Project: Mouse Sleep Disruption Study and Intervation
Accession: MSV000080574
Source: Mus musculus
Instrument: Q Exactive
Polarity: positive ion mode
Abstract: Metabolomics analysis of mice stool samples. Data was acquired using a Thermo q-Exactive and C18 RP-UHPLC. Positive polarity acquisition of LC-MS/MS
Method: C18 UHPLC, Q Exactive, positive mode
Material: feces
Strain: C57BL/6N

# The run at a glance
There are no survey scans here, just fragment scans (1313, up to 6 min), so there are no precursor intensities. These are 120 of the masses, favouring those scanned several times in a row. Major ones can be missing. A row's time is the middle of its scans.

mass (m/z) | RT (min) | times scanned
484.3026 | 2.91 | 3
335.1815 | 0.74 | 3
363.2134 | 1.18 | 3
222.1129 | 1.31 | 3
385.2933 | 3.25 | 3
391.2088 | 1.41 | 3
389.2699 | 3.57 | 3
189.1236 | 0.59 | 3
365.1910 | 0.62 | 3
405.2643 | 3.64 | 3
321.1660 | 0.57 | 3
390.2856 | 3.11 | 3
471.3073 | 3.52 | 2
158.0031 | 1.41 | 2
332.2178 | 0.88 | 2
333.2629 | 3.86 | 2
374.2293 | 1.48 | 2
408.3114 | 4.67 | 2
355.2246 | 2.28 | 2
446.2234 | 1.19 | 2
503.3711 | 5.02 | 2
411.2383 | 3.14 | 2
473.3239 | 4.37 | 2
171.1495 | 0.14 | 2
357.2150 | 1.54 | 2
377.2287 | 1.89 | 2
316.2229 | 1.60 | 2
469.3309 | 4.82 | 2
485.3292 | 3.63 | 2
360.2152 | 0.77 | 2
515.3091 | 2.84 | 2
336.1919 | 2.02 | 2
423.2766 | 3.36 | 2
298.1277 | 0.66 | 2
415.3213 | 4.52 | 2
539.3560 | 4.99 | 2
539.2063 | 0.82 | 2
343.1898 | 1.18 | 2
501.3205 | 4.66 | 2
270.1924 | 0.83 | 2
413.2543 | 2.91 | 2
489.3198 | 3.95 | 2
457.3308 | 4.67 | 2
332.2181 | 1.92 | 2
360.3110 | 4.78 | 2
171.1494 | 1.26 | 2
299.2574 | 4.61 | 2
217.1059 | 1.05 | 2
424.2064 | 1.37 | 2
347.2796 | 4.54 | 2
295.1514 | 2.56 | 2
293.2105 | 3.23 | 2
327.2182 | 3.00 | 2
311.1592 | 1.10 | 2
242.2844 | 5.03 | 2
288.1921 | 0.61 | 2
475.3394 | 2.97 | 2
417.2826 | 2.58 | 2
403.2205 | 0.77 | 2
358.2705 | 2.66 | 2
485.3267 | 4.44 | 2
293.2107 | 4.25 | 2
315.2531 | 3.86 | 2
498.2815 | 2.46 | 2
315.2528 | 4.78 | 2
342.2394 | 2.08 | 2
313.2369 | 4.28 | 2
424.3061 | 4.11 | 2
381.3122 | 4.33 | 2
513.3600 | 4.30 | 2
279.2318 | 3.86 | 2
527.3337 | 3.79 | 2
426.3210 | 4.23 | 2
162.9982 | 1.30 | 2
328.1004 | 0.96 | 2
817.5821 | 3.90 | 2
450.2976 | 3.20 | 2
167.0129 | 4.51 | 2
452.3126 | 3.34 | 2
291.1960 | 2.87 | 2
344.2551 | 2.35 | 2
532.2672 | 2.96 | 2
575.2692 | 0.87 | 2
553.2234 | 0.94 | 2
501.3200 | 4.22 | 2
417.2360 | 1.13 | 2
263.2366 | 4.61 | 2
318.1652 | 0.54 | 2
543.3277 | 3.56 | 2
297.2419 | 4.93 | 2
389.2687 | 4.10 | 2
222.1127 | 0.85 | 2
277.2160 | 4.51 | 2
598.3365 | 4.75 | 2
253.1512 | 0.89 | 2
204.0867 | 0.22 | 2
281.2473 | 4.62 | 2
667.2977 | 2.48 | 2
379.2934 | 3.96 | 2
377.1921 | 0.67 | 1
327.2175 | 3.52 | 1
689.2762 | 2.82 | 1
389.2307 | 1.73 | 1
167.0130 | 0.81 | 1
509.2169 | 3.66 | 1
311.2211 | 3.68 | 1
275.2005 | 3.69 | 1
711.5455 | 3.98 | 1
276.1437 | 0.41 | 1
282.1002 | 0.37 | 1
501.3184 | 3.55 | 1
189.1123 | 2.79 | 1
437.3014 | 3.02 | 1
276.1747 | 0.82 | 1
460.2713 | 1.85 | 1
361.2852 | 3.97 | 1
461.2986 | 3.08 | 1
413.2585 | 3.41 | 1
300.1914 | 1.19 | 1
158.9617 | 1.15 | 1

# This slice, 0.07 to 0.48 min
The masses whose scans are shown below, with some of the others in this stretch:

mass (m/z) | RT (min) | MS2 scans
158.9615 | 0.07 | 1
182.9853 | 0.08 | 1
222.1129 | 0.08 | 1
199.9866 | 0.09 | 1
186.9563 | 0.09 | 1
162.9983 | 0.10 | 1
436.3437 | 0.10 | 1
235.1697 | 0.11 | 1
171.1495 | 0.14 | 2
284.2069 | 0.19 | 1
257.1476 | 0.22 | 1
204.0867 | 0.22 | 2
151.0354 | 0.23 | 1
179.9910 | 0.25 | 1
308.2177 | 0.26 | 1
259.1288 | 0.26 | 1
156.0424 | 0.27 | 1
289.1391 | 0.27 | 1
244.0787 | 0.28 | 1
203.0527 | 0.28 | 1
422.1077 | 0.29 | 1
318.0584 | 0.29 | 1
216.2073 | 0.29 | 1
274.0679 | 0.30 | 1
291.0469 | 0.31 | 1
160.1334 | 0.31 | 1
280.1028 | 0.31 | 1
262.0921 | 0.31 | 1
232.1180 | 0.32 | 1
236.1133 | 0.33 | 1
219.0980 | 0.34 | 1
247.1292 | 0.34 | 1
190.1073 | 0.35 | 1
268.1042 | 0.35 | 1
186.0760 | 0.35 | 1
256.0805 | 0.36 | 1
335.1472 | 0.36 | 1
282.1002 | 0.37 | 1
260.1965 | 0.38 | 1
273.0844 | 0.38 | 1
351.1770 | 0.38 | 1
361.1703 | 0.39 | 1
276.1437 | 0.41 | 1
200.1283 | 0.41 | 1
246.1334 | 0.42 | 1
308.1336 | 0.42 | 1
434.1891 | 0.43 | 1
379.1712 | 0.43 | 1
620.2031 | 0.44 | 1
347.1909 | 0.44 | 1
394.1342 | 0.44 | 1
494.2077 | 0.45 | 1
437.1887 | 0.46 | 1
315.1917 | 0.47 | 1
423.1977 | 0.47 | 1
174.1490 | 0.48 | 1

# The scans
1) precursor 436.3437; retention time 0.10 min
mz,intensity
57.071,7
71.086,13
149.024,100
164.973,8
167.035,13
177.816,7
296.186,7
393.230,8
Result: Likely formula C26H42O4 ([M+NH4]+, ion C26H46NO4+). Likely class: Benzene and substituted derivatives.
Candidates for C26H42O4 [M+NH4]+, with the chance of each: 0.11 Dinonyl phthalate, CCCCCCCCCOC(=O)c1ccccc1C(=O)OCCCCCCCCC | 0.05 Octyl decyl phthalate, CCCCCCCCCCOC(=O)c1ccccc1C(=O)OCCCCCCCC | 0.04 1-O-heptyl 2-O-undecyl benzene-1,2-dicarboxylate, CCCCCCCCCCCOC(=O)c1ccccc1C(=O)OCCCCCCC | 0.03 bis(2-ethylheptyl) benzene-1,2-dicarboxylate, CCCCCC(CC)COC(=O)c1ccccc1C(=O)OCC(CC)CCCCC | 0.77 not listed
Peaks: 57.071 C4H9+ | 71.086 C5H11+ | 149.024 C8H5O3+ | 167.035 C8H7O4+ | 296.186 C16H26NO4+

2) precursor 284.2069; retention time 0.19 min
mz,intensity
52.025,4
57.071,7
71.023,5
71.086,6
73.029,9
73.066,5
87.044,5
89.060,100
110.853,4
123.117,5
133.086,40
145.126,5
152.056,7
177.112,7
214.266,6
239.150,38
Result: Likely formula C12H26O6 ([M+NH4]+, ion C12H30NO6+). Likely class: Organooxygen compounds.
Candidates for C12H26O6 [M+NH4]+, with the chance of each: 0.32 3,6,9,12,15-Pentaoxaheptadecan-1-ol, CCOCCOCCOCCOCCOCCO | 0.68 not listed
Peaks: 57.071 C4H9+ | 71.086 C5H11+ | 73.029 C3H5O2+ | 73.066 C4H9O+ | 87.044 C4H7O2+ | 89.060 C4H9O2+ | 123.117 C9H15+ | 133.086 C6H13O3+ | 152.056 C4H10NO5+ | 239.150 C10H23O6+ (C2H7N lost)

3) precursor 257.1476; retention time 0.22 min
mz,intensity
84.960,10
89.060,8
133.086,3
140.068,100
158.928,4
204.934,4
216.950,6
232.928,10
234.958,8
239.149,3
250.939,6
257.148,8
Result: Ion formula C10H22N2NaO4+; adduct and structure open.
Peaks: 89.060 C4H9O2+ | 140.068 C5H11NNaO2+ | 257.148 precursor

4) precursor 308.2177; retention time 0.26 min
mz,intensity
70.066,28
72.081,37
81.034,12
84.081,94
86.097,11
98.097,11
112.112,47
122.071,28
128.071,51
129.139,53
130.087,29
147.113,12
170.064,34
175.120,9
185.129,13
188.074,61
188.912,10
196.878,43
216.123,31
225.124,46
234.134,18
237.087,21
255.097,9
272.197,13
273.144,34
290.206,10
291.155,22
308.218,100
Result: Losses from the precursor: H2O to 290.206, 2 H2O to 272.197. Small ions: 129.139 C7H17N2+, 112.112 C7H14N+, 98.097 C6H12N+, 86.097 C5H12N+, 84.081 C5H10N+, 72.081 C4H10N+, 70.066 C4H8N+. Often a marker: 84.081 (lysine or pipecolate immonium), 70.066 (proline immonium); isomers are possible.

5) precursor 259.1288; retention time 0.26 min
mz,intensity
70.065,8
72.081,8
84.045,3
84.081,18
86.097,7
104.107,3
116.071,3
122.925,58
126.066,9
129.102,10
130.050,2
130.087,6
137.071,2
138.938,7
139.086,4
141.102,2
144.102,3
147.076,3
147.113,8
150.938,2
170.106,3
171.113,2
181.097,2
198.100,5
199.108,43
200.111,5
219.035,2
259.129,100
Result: Likely formula C11H18N2O5 ([M+H]+, ion C11H19N2O5+). This scan alone may not settle the call.
Peaks: 70.065 C4H8N+ | 72.081 C4H10N+ | 84.045 C4H6NO+ | 84.081 C5H10N+ | 86.097 C5H12N+ | 104.107 C5H14NO+ | 116.071 C5H10NO2+ | 129.102 C6H13N2O+ | 130.087 C6H12NO2+ | 139.086 C7H11N2O+ | 144.102 C7H14NO2+ | 147.076 C5H11N2O3+ | 147.113 C6H15N2O2+ | 171.113 C8H15N2O2+ (C3H4O3 lost) | 181.097 C9H13N2O2+ (C2H6O3 lost) | 199.108 C9H15N2O3+ (C2H4O2 lost) | 259.129 precursor

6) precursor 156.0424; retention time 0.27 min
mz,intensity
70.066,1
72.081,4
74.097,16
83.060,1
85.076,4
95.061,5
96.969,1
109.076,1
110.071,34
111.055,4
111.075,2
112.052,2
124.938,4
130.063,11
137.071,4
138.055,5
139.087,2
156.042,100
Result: Small ions: 72.081 C4H10N+.

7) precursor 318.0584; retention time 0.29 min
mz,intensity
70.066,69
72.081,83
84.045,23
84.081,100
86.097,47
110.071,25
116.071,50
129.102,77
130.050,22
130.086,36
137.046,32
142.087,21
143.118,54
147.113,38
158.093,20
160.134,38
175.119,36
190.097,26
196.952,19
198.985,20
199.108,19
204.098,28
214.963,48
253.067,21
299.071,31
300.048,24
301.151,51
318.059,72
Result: Ranked ion formulas (unconfirmed): C11H16N3O4S2+ 0.18. Losses from the precursor: H2O to 300.048. Small ions: 130.050 C5H8NO3+, 116.071 C5H10NO2+, 86.097 C5H12N+, 84.081 C5H10N+, 84.045 C4H6NO+, 72.081 C4H10N+, 70.066 C4H8N+. Often a marker: 86.097 (leucine or isoleucine immonium), 84.081 (lysine or pipecolate immonium), 84.045 (glutamate or glutamine fragment); isomers are possible.

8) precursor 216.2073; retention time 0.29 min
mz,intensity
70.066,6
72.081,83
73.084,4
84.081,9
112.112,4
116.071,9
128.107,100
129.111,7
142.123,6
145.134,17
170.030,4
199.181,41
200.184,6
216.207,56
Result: Likely formula C11H25N3O ([M+H]+, ion C11H26N3O+). Likely class: Carboximidic acids and derivatives.
Candidates for C11H25N3O [M+H]+, with the chance of each: 0.11 CCCC(=O)NCCCNCCCCN (in silico) | 0.04 N-[3-(4-aminobutylamino)propyl]-2-methylpropanamide, CC(C)C(=O)NCCCNCCCCN (in silico) | 0.85 not listed
Peaks: 70.066 C4H8N+ | 72.081 C4H10N+ | 84.081 C5H10N+ | 128.107 C7H14NO+ (C4H12N2 lost) | 142.123 C8H16NO+ (C3H10N2 lost) | 145.134 C7H17N2O+ (C4H9N lost) | 199.181 C11H23N2O+ (NH3 lost) | 216.207 precursor

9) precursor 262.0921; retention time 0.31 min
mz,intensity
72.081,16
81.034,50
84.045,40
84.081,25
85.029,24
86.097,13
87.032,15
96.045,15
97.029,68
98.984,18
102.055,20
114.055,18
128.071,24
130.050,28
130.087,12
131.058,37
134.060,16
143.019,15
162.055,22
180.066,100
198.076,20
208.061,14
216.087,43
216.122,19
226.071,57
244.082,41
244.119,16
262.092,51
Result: Ion formula C10H16NO7+; adduct and structure open.
Peaks: 72.081 C4H10N+ | 81.034 C5H5O+ | 84.045 C4H6NO+ | 84.081 C5H10N+ | 85.029 C4H5O2+ | 86.097 C5H12N+ | 96.045 C5H6NO+ | 97.029 C5H5O2+ | 102.055 C4H8NO2+ | 114.055 C5H8NO2+ | 128.071 C6H10NO2+ | 130.050 C5H8NO3+ | 130.087 C6H12NO2+ | 134.060 C8H8NO+ | 162.055 C9H8NO2+ | 180.066 C9H10NO3+ | 198.076 C9H12NO4+ (CH2O2 + H2O lost) | 208.061 C10H10NO4+ (3 H2O lost) | 216.087 C9H14NO5+ (CH2O2 lost) | 226.071 C10H12NO5+ (2 H2O lost) | 244.082 C10H14NO6+ (H2O lost) | 262.092 precursor

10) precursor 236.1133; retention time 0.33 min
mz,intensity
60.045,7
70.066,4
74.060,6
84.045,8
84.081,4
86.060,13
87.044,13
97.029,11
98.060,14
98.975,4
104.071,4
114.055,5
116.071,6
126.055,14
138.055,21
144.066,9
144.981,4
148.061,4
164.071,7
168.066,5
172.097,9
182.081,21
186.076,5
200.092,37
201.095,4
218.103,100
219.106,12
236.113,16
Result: Likely formula C9H17NO6 ([M+H]+, ion C9H18NO6+). Likely class: Organooxygen compounds.
Peaks: 60.045 C2H6NO+ | 70.066 C4H8N+ | 74.060 C3H8NO+ | 84.045 C4H6NO+ | 86.060 C4H8NO+ | 87.044 C4H7O2+ | 97.029 C5H5O2+ | 98.060 C5H8NO+ | 104.071 C4H10NO2+ | 114.055 C5H8NO2+ | 116.071 C5H10NO2+ | 126.055 C6H8NO2+ | 138.055 C7H8NO2+ | 144.066 C6H10NO3+ (C3H8O3 lost) | 164.071 C9H10NO2+ | 168.066 C8H10NO3+ | 172.097 C8H14NO3+ (CH2O2 + H2O lost) | 182.081 C9H12NO3+ (3 H2O lost) | 186.076 C8H12NO4+ | 200.092 C9H14NO4+ (2 H2O lost) | 218.103 C9H16NO5+ (H2O lost) | 236.113 precursor

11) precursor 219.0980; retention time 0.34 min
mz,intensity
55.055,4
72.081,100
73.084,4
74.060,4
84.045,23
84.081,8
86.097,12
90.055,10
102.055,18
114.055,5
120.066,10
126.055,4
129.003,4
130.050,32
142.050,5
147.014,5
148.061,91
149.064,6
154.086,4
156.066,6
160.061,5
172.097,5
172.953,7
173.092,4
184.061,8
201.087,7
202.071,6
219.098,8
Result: Likely formula C8H14N2O5 ([M+H]+, ion C8H15N2O5+).
Candidates for C8H14N2O5 [M+H]+, with the chance of each: 0.43 Alanine glutamate, CC(N)C(=O)NC(CCC(=O)O)C(=O)O | 0.03 N-lactoylglutamine, CC(O)C(=O)NC(CCC(N)=O)C(=O)O | 0.54 not listed
Peaks: 55.055 C4H7+ | 72.081 C4H10N+ | 74.060 C3H8NO+ | 84.045 C4H6NO+ | 84.081 C5H10N+ | 86.097 C5H12N+ | 90.055 C3H8NO2+ | 102.055 C4H8NO2+ | 114.055 C5H8NO2+ | 120.066 C4H10NO3+ (C4H5NO2 lost) | 130.050 C5H8NO3+ (C3H7NO2 lost) | 142.050 C6H8NO3+ (C2H7NO2 lost) | 148.061 C5H10NO4+ (C3H5NO lost) | 156.066 C7H10NO3+ (CH5NO2 lost) | 160.061 C6H10NO4+ (C2H5NO lost) | 173.092 C7H13N2O3+ (CH2O2 lost) | 184.061 C8H10NO4+ (H2O + NH3 lost) | 201.087 C8H13N2O4+ (H2O lost) | 202.071 C8H12NO5+ (NH3 lost) | 219.098 precursor

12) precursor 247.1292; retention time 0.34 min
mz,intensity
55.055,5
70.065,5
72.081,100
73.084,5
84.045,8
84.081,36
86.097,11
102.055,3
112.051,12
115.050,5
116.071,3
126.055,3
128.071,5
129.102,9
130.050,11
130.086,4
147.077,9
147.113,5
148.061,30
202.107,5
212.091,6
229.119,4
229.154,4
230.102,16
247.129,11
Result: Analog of Leu-Glu (CC(C)CC(N)C(=O)NC(CCC(=O)O)C(=O)O); mass difference -14.0157, -CH2. 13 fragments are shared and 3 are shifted. That gives C10H18N2O5 ([M+H]+). The scaffold is a hypothesis.
Peaks: 55.055 C4H7+ | 70.065 C4H8N+ | 72.081 C4H10N+ | 84.045 C4H6NO+ | 84.081 C5H10N+ | 86.097 C5H12N+ | 102.055 C4H8NO2+ | 116.071 C5H10NO2+ | 129.102 C6H13N2O+ | 130.050 C5H8NO3+ | 130.086 C6H12NO2+ | 147.077 C5H11N2O3+ | 147.113 C6H15N2O2+ | 148.061 C5H10NO4+ (C5H9NO lost) | 229.119 C10H17N2O4+ (H2O lost) | 247.129 precursor

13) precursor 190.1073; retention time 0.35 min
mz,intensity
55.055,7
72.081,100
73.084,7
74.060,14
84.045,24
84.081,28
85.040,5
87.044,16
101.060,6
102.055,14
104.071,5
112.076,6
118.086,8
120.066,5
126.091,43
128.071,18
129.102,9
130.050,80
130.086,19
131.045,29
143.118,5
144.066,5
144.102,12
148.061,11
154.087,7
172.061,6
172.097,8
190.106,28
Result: Ion formula C8H16NO4+; adduct and structure open. Likely class: Carboxylic acids and derivatives.
Peaks: 55.055 C4H7+ | 72.081 C4H10N+ | 74.060 C3H8NO+ | 84.045 C4H6NO+ | 84.081 C5H10N+ | 87.044 C4H7O2+ | 101.060 C5H9O2+ (C3H7NO2 lost) | 102.055 C4H8NO2+ (C4H8O2 lost) | 104.071 C4H10NO2+ (C4H6O2 lost) | 112.076 C6H10NO+ (C2H6O3 lost) | 118.086 C5H12NO2+ (C3H4O2 lost) | 120.066 C4H10NO3+ (C4H6O lost) | 126.091 C7H12NO+ (CH2O2 + H2O lost) | 128.071 C6H10NO2+ (C2H6O2 lost) | 130.050 C5H8NO3+ (C3H8O lost) | 130.086 C6H12NO2+ (C2H4O2 lost) | 144.066 C6H10NO3+ (C2H6O lost) | 144.102 C7H14NO2+ (CH2O2 lost) | 148.061 C5H10NO4+ (C3H6 lost) | 154.087 C8H12NO2+ (2 H2O lost) | 172.097 C8H14NO3+ (H2O lost) | 190.106 precursor

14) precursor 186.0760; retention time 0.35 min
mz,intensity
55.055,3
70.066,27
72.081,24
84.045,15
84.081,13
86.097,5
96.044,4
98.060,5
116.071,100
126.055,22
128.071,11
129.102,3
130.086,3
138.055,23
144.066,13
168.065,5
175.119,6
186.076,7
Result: Ion formula C8H12NO4+; adduct and structure open.
Peaks: 70.066 C4H8N+ | 72.081 C4H10N+ | 84.045 C4H6NO+ | 84.081 C5H10N+ | 86.097 C5H12N+ (C3O4 lost) | 96.044 C5H6NO+ (C3H6O3 lost) | 98.060 C5H8NO+ (C3H4O3 lost) | 116.071 C5H10NO2+ (C3H2O2 lost) | 126.055 C6H8NO2+ (C2H4O2 lost) | 128.071 C6H10NO2+ (C2H2O2 lost) | 138.055 C7H8NO2+ (CH4O2 lost) | 144.066 C6H10NO3+ (C2H2O lost) | 168.065 C8H10NO3+ (H2O lost) | 186.076 precursor

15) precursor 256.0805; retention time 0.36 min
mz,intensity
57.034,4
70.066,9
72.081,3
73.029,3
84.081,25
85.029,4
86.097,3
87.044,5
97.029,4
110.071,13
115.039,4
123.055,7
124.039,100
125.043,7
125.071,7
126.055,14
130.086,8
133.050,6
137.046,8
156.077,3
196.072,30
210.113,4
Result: Ion formula C11H14NO6+; adduct and structure open.
Peaks: 70.066 C4H8N+ | 84.081 C5H10N+ | 85.029 C4H5O2+ | 87.044 C4H7O2+ | 97.029 C5H5O2+ | 124.039 C6H6NO2+ | 126.055 C6H8NO2+ | 133.050 C5H9O4+ | 196.072 C10H12O4+•

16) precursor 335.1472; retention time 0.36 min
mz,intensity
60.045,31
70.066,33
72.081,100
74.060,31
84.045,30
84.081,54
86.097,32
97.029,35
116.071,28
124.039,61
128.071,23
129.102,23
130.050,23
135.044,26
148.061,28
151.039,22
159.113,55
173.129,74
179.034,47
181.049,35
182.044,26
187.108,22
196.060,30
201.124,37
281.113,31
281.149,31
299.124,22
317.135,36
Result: Small ions: 130.050 C5H8NO3+, 116.071 C5H10NO2+, 86.097 C5H12N+, 84.081 C5H10N+, 84.045 C4H6NO+, 74.060 C3H8NO+, 72.081 C4H10N+, 70.066 C4H8N+, 60.045 C2H6NO+. Often a marker: 86.097 (leucine or isoleucine immonium), 84.081 (lysine or pipecolate immonium), 84.045 (glutamate or glutamine fragment); isomers are possible.

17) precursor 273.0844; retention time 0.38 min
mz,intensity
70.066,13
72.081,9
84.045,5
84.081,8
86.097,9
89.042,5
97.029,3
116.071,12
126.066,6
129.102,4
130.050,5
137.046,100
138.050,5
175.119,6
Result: Best ion formula, uncertain: C10H9N8O2+. This scan alone may not settle the call.
Peaks: 84.045 C4H6NO+ | 137.046 C5H5N4O+

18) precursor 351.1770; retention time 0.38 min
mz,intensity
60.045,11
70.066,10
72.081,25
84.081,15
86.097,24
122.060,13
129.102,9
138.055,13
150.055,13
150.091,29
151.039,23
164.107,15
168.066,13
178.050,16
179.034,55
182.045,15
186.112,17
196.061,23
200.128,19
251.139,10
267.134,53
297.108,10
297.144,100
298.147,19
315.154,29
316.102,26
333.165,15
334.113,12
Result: Likely formula C14H26N2O8 ([M+H]+, ion C14H27N2O8+).
Peaks: 60.045 C2H6NO+ | 70.066 C4H8N+ | 72.081 C4H10N+ | 84.081 C5H10N+ | 86.097 C5H12N+ | 122.060 C7H8NO+ | 129.102 C6H13N2O+ | 138.055 C7H8NO2+ | 150.055 C8H8NO2+ | 150.091 C9H12NO+ | 151.039 C8H7O3+ | 164.107 C10H14NO+ | 168.066 C8H10NO3+ | 178.050 C9H8NO3+ | 179.034 C9H7O4+ | 182.045 C8H8NO4+ | 186.112 C9H16NO3+ | 200.128 C10H18NO3+ | 251.139 C13H19N2O3+ | 267.134 C13H19N2O4+ | 297.144 C14H21N2O5+ (3 H2O lost) | 315.154 C14H23N2O6+ (2 H2O lost) | 333.165 C14H25N2O7+ (H2O lost)

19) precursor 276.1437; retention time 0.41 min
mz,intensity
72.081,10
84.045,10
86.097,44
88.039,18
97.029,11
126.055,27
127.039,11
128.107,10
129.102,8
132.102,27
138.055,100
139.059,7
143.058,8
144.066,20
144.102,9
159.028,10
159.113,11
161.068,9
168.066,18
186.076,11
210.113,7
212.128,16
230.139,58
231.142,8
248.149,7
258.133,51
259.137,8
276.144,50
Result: Ion formula C12H22NO6+; adduct and structure open. Likely class: Carboxylic acids and derivatives.
Candidates for C12H23NO7 [M+H-H2O]+, with the chance of each: 0.25 CC(C)CC(NC(C=O)C(O)C(O)C(O)CO)C(=O)O | 0.06 CC(C)CC(NCC(=O)C(O)C(O)C(O)CO)C(=O)O | 0.69 not listed
Peaks: 72.081 C4H10N+ | 84.045 C4H6NO+ | 86.097 C5H12N+ | 88.039 C3H6NO2+ | 97.029 C5H5O2+ | 126.055 C6H8NO2+ | 127.039 C6H7O3+ | 128.107 C7H14NO+ | 132.102 C6H14NO2+ | 138.055 C7H8NO2+ | 144.066 C6H10NO3+ | 144.102 C7H14NO2+ | 159.028 C6H7O5+ | 186.076 C8H12NO4+ (C4H10O2 lost) | 210.113 C11H16NO3+ | 212.128 C11H18NO3+ (CH2O2 + H2O lost) | 230.139 C11H20NO4+ (CH2O2 lost) | 248.149 C11H22NO5+ (CO lost) | 258.133 C12H20NO5+ (H2O lost) | 276.144 precursor

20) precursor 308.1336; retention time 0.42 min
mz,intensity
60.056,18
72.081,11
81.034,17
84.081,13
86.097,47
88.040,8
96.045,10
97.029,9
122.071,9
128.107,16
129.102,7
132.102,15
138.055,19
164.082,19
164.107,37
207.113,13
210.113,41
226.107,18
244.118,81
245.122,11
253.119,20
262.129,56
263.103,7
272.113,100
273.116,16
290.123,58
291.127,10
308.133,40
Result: Likely formula C12H21NO8 ([M+H]+, ion C12H22NO8+). Likely class: Carboxylic acids and derivatives.
Candidates for C12H21NO8 [M+H]+, with the chance of each: 0.14 CC(C)CC(NC(=O)C1OC(O)C(O)C(O)C1O)C(=O)O (in silico) | 0.03 CCC(C)C(NC(=O)C1OC(O)C(O)C(O)C1O)C(=O)O (in silico) | 0.83 not listed
Peaks: 72.081 C4H10N+ | 81.034 C5H5O+ | 84.081 C5H10N+ | 86.097 C5H12N+ | 88.040 C3H6NO2+ | 96.045 C5H6NO+ | 97.029 C5H5O2+ | 128.107 C7H14NO+ | 132.102 C6H14NO2+ | 138.055 C7H8NO2+ | 164.082 C10H12O2+• | 164.107 C10H14NO+ | 210.113 C11H16NO3+ | 226.107 C11H16NO4+ | 244.118 C11H18NO5+ (CH2O2 + H2O lost) | 262.129 C11H20NO6+ (CH2O2 lost) | 272.113 C12H18NO6+ (2 H2O lost) | 290.123 C12H20NO7+ (H2O lost) | 308.133 precursor

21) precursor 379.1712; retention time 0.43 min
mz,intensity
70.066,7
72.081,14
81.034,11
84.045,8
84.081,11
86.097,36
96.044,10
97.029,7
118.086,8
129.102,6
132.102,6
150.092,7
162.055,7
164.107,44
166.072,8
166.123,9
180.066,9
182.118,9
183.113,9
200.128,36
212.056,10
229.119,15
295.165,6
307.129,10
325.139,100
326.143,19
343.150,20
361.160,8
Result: Likely formula C15H26N2O9 ([M+H]+, ion C15H27N2O9+). Likely class: Carboxylic acids and derivatives.
Peaks: 70.066 C4H8N+ | 72.081 C4H10N+ | 81.034 C5H5O+ | 84.045 C4H6NO+ | 84.081 C5H10N+ | 86.097 C5H12N+ | 96.044 C5H6NO+ | 97.029 C5H5O2+ | 118.086 C5H12NO2+ | 129.102 C6H13N2O+ | 132.102 C6H14NO2+ | 150.092 C9H12NO+ | 162.055 C9H8NO2+ | 164.107 C10H14NO+ | 166.123 C10H16NO+ | 180.066 C9H10NO3+ | 182.118 C10H16NO2+ | 183.113 C9H15N2O2+ | 200.128 C10H18NO3+ | 229.119 C10H17N2O4+ | 307.129 C15H19N2O5+ | 325.139 C15H21N2O6+ (3 H2O lost) | 343.150 C15H23N2O7+ (2 H2O lost) | 361.160 C15H25N2O8+ (H2O lost)

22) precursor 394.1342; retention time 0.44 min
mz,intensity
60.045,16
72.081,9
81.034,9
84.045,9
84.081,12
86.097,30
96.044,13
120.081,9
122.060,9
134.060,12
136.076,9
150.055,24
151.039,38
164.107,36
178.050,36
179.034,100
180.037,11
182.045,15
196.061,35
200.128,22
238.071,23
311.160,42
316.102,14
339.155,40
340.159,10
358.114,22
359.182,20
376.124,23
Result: Likely formula C15H23NO11 ([M+H]+, ion C15H24NO11+).
Candidates for C15H23NO11 [M+H]+, with the chance of each: 0.13 CC(=O)NC1C(O)CC(O)(C(=O)O)OC1C(OC(C)=O)C(O)COC(C)=O | 0.05 CC(=O)NC(C(O)CC(=O)C(=O)O)C(O)C(OC(C)=O)C(O)COC(C)=O | 0.04 CC(=O)NC1C(O)CC(O)(C(=O)O)OC1C(O)C(COC(C)=O)OC(C)=O | 0.78 not listed
Peaks: 60.045 C2H6NO+ | 72.081 C4H10N+ | 81.034 C5H5O+ | 84.045 C4H6NO+ | 84.081 C5H10N+ | 86.097 C5H12N+ | 96.044 C5H6NO+ | 120.081 C8H10N+ | 122.060 C7H8NO+ | 134.060 C8H8NO+ | 136.076 C8H10NO+ | 150.055 C8H8NO2+ | 151.039 C8H7O3+ | 164.107 C10H14NO+ | 178.050 C9H8NO3+ | 179.034 C9H7O4+ | 182.045 C8H8NO4+ | 196.061 C9H10NO4+ | 200.128 C10H18NO3+ | 316.102 C13H18NO8+ (C2H6O3 lost) | 358.114 C15H20NO9+ (2 H2O lost) | 376.124 C15H22NO10+ (H2O lost)

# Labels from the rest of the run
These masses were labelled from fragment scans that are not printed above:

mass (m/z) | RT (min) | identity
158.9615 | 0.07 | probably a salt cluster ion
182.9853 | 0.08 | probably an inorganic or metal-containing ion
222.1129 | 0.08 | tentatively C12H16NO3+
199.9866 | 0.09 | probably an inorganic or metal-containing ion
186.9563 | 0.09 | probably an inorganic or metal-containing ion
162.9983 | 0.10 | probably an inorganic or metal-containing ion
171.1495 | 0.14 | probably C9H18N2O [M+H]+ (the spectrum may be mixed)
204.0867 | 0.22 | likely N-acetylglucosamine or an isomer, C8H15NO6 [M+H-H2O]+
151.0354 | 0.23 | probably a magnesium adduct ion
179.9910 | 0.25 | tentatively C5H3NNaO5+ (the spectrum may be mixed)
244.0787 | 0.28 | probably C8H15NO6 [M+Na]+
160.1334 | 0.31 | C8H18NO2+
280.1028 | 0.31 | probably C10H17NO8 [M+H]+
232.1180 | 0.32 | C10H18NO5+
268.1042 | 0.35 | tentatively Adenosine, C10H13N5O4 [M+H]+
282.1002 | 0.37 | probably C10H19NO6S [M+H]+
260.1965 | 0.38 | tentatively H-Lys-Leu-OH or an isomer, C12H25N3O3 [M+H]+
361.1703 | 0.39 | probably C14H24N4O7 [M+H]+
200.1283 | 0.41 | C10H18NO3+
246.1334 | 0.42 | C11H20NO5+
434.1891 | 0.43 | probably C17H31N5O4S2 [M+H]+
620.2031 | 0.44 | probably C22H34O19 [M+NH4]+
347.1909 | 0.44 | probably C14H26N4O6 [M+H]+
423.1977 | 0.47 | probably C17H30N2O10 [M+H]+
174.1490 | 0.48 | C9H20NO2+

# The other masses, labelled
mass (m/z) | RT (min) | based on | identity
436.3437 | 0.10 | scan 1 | probably C26H42O4 [M+NH4]+
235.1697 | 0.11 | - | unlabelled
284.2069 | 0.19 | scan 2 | probably C12H26O6 [M+NH4]+
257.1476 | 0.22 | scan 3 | C10H22N2NaO4+
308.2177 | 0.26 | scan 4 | unlabelled
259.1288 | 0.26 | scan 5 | probably C11H18N2O5 [M+H]+
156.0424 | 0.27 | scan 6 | unlabelled
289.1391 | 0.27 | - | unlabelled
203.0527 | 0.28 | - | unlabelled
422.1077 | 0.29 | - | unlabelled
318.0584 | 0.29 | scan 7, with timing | probably [M+K]+ of the molecule that gives 280.1028 (C10H17NO8)
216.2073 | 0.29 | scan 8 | probably C11H25N3O [M+H]+
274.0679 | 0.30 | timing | probably [M+K]+ of the molecule that gives 236.1133 (C9H17NO6)
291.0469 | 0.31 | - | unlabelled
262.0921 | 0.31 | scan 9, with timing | probably [M+H-H2O]+ of the molecule that gives 280.1028 (C10H17NO8)
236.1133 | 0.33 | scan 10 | probably C9H17NO6 [M+H]+
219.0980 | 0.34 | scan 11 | probably C8H14N2O5 [M+H]+
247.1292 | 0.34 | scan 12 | probably C10H18N2O5 [M+H]+
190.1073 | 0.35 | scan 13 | C8H16NO4+
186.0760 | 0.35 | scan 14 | C8H12NO4+
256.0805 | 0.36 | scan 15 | C11H14NO6+
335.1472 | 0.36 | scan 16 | unlabelled
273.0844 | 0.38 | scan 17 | tentatively C10H9N8O2+
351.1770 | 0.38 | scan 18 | probably C14H26N2O8 [M+H]+
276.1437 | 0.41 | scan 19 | C12H22NO6+
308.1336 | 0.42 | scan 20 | probably C12H21NO8 [M+H]+
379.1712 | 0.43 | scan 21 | probably C15H26N2O9 [M+H]+
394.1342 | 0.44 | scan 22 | probably C15H23NO11 [M+H]+
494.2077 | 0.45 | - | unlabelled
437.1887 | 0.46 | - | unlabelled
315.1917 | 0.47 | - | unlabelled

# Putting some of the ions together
- At 0.31 min, 3 masses probably come from one molecule, C10H17NO8: 280.1028 [M+H]+, 318.0584 [M+K]+ and 262.0921 [M+H-H2O]+.
- At 0.33 min, 2 masses probably come from one molecule, C9H17NO6: 236.1133 [M+H]+ and 274.0679 [M+K]+.